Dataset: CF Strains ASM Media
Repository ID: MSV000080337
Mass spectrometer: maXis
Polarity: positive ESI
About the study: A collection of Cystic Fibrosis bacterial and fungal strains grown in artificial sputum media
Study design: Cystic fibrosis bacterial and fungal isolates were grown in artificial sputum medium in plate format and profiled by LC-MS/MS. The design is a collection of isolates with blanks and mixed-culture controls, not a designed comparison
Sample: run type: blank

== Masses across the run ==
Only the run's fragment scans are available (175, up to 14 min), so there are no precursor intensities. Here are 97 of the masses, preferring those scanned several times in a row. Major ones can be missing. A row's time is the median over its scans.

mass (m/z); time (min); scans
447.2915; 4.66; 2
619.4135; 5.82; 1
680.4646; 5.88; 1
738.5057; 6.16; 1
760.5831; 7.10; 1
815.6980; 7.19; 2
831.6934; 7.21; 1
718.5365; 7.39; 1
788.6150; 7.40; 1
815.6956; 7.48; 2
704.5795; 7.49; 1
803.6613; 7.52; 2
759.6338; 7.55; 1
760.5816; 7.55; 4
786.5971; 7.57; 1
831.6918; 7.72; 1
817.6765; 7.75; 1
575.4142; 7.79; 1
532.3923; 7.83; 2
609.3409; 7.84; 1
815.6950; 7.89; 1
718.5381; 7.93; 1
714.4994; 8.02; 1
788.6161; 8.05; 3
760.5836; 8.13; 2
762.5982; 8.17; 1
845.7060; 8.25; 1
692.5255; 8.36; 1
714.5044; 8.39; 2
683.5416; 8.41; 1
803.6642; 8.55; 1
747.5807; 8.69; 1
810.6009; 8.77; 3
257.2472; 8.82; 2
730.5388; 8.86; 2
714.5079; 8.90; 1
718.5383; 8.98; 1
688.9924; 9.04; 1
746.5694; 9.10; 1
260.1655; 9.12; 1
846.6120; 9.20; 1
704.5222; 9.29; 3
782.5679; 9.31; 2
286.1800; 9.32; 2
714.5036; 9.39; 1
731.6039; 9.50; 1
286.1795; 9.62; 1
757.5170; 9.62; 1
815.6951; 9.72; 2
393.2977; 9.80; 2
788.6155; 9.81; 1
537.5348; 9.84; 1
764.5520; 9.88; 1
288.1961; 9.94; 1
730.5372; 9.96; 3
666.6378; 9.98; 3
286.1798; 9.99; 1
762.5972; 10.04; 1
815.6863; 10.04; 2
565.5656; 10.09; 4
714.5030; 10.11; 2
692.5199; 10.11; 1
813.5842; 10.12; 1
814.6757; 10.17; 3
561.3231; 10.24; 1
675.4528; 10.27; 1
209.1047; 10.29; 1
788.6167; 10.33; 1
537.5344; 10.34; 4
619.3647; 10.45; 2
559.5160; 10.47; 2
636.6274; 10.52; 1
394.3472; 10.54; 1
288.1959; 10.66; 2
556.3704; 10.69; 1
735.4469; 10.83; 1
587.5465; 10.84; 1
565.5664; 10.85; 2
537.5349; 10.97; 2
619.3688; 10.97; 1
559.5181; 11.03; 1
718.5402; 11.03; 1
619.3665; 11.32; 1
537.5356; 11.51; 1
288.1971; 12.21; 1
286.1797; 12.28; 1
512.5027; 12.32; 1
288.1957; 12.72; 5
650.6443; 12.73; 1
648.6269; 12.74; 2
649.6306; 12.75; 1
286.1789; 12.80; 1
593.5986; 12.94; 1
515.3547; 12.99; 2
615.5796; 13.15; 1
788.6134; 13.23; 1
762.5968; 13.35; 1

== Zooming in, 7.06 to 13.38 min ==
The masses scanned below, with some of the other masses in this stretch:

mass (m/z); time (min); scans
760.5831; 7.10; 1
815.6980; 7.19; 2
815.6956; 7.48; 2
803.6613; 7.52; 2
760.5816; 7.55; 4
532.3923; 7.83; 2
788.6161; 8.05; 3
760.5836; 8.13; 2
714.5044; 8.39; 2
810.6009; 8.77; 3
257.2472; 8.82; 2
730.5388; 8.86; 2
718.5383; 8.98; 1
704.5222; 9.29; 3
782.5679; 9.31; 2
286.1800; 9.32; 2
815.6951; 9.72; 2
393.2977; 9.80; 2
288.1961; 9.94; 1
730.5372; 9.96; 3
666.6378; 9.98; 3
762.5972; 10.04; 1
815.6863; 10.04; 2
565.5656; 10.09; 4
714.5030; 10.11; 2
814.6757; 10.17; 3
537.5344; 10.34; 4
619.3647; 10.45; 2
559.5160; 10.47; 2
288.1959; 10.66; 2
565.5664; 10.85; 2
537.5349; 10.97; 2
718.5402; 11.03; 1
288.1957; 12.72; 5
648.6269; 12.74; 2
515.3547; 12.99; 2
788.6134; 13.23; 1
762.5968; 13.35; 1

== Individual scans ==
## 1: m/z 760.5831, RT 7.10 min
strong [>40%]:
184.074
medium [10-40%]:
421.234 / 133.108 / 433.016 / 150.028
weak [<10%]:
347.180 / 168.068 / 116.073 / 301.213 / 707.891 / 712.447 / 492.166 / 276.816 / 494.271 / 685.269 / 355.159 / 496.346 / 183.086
[M+H]+ of PC 34:1, C42H82NO8P (rule-based lipid annotation).
Peaks: 421.234 C20H38O7P+

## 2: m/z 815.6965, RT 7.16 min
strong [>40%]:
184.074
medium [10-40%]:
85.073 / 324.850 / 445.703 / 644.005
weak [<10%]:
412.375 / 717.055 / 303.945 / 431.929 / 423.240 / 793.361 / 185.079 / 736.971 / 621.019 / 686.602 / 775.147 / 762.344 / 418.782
SM 42:1;O2, C47H95N2O6P, [M+H]+; sphingomyelin by its class-specific fragments.

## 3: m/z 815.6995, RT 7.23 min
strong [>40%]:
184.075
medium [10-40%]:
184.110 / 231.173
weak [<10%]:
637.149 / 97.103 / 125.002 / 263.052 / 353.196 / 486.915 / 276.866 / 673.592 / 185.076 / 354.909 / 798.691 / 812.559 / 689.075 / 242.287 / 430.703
[M+H]+ of SM 42:1;O2, C47H95N2O6P (rule-based lipid annotation).
Peaks: 184.110 C6H19NO3P+; 231.173 C16H23O+; 673.592 C40H82O5P+

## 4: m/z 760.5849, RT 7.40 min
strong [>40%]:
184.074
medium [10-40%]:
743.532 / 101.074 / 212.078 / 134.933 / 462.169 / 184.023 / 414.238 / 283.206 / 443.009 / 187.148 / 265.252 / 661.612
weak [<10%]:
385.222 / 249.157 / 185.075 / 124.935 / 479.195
PC 34:1, C42H82NO8P, [M+H]+; phosphatidylcholine by its class-specific fragments.
Peaks: 184.023 C7H6NO5+; 187.148 C14H19+; 265.252 C18H33O+; 283.206 C20H27O+

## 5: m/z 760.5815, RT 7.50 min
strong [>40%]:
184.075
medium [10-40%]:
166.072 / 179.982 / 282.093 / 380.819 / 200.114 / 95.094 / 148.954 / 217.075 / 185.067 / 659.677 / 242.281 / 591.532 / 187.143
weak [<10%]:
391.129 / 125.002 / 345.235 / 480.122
Lipid: PC 34:1 (C42H82NO8P, [M+H]+).
Peaks: 166.072 C5H12NO5+; 591.532 C38H71O4+

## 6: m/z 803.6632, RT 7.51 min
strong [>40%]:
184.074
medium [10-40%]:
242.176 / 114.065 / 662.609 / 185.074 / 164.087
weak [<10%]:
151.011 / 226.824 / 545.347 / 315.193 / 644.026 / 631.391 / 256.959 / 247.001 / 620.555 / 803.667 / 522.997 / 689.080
The ion is C45H92N2O7P+.
Peaks: 242.176 C13H24NO3+; 662.609 C42H80NO4+; 803.667 precursor

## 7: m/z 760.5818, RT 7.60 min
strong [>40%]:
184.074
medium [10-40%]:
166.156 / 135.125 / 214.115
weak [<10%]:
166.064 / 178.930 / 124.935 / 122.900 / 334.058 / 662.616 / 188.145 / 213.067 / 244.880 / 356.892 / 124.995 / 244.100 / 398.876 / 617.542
Level 3: PC 34:1 | C42H82NO8P | [M+H]+.
Peaks: 188.145 C13H18N+; 213.067 C10H14O3P+

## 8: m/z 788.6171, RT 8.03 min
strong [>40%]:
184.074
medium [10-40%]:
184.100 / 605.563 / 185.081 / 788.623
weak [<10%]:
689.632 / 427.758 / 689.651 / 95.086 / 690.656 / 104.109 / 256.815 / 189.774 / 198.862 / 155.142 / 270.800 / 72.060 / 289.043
Lipid: PC 36:1 (C44H86NO8P, [M+H]+).
Peaks: 95.086 C7H11+; 155.142 C10H19O+; 185.081 C9H13O4+; 788.623 precursor

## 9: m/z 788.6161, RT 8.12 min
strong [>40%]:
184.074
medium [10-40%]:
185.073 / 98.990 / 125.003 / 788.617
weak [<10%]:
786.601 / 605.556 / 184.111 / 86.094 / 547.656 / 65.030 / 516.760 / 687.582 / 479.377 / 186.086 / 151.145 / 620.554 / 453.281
Lipid: PC 36:1 (C44H86NO8P, [M+H]+).

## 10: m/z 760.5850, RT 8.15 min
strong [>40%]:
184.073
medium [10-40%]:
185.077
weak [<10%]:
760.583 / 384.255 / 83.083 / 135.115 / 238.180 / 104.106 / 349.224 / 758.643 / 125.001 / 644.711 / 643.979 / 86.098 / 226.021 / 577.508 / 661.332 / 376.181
Fragments are those of a phosphatidylcholine. Mass fits PC 34:1, C42H82NO8P, as [M+H]+.
Peaks: 86.098 C5H12N+; 125.001 C2H6O4P+; 238.180 C14H24NO2+; 384.255 C24H34NO3+; 760.583 precursor

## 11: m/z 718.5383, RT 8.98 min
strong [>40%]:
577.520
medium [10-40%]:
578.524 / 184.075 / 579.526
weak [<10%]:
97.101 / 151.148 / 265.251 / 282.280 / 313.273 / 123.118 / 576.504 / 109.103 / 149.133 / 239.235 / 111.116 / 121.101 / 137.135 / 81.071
The ion is C39H77NO8P+. Likely class: Glycerophospholipids.
Peaks: 97.101 C7H13+; 151.148 C11H19+; 265.251 C18H33O+; 282.280 C18H36NO+; 313.273 C19H37O3+; 577.520 C37H69O4+

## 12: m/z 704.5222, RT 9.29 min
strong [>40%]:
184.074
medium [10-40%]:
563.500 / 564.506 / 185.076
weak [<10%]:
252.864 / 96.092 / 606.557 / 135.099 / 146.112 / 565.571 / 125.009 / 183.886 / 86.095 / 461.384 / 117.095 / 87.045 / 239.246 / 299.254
The ion is C38H75NO8P+. Likely class: Glycerophospholipids.
Peaks: 87.045 C4H7O2+; 563.500 C36H67O4+

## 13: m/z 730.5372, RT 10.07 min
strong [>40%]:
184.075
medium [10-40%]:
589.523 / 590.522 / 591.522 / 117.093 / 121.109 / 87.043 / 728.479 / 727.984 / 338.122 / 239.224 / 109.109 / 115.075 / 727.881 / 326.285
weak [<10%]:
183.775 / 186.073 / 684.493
Ion formula probably C40H77NO8P+. Likely class: Glycerophospholipids.
Peaks: 87.043 C4H7O2+; 115.075 C6H11O2+; 326.285 C23H36N+; 589.523 C38H69O4+; 590.522 C34H73NO4P+; 684.493 C38H71NO7P+

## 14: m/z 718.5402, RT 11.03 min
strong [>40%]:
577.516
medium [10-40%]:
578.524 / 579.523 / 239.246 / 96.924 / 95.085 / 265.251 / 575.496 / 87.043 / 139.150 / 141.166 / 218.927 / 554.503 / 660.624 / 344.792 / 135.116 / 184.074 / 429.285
The ion is C39H77NO8P+. Likely class: Glycerophospholipids.
Peaks: 87.043 C4H7O2+; 95.085 C7H11+; 135.116 C10H15+; 139.150 C10H19+; 265.251 C18H33O+; 577.516 C37H69O4+; 578.524 C33H73NO4P+

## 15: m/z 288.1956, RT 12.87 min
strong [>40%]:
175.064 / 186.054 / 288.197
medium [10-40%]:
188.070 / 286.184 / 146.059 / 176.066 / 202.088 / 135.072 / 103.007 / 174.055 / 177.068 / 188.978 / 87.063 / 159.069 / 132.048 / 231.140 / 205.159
The ion is C18H26NO2+. Likely class: Quinolines and derivatives.
Peaks: 146.059 C9H8NO+; 174.055 C10H8NO2+; 188.070 C11H10NO2+; 205.159 C14H21O+; 231.140 C15H19O2+; 288.197 precursor

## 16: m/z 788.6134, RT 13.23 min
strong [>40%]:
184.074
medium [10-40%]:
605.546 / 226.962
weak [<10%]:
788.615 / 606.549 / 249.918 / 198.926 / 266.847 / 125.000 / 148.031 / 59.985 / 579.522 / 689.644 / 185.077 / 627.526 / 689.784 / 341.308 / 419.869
Level 3: PC 36:1 | C44H86NO8P | [M+H]+.
Peaks: 125.000 C2H6O4P+; 788.615 precursor

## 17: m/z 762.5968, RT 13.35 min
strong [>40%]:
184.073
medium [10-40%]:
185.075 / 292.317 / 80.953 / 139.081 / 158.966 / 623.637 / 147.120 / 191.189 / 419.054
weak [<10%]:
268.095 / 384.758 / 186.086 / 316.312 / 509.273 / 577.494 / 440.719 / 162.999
phosphatidylcholine; PC 34:0; C42H84NO8P; [M+H]+.
Peaks: 162.999 CH8O7P+; 577.494 C33H70O5P+; 623.637 C41H83O3+

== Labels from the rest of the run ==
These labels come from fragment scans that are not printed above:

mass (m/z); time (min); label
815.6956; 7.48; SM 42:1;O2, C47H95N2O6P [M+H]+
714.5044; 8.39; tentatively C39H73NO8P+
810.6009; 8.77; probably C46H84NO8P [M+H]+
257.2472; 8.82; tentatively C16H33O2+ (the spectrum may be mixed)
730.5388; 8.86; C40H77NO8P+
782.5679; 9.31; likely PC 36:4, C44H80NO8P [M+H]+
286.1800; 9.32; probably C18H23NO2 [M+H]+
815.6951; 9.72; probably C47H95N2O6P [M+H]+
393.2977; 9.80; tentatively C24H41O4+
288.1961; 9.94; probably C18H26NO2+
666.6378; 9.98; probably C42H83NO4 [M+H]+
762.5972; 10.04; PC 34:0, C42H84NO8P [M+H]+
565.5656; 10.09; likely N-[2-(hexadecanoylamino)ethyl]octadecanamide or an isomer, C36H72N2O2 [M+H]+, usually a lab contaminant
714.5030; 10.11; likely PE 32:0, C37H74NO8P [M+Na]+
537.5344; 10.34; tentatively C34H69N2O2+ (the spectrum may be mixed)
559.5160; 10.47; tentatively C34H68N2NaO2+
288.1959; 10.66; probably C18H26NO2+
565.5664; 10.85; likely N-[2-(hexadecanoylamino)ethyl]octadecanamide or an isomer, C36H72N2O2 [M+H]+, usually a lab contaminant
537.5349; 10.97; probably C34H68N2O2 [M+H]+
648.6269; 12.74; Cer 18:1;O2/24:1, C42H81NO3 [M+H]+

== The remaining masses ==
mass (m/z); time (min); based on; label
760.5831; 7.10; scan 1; PC 34:1, C42H82NO8P [M+H]+
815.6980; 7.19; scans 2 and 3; SM 42:1;O2, C47H95N2O6P [M+H]+
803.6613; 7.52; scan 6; C45H92N2O7P+
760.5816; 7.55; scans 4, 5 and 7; PC 34:1, C42H82NO8P [M+H]+
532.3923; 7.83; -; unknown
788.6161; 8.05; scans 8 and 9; PC 36:1, C44H86NO8P [M+H]+
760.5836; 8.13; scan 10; PC 34:1, C42H82NO8P [M+H]+
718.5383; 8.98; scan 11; C39H77NO8P+
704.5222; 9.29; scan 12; C38H75NO8P+
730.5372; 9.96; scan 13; tentatively C40H77NO8P+
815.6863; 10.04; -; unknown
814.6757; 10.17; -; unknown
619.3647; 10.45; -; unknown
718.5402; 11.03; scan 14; C39H77NO8P+
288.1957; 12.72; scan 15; C18H26NO2+
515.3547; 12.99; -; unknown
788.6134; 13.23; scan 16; PC 36:1, C44H86NO8P [M+H]+
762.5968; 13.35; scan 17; PC 34:0, C42H84NO8P [M+H]+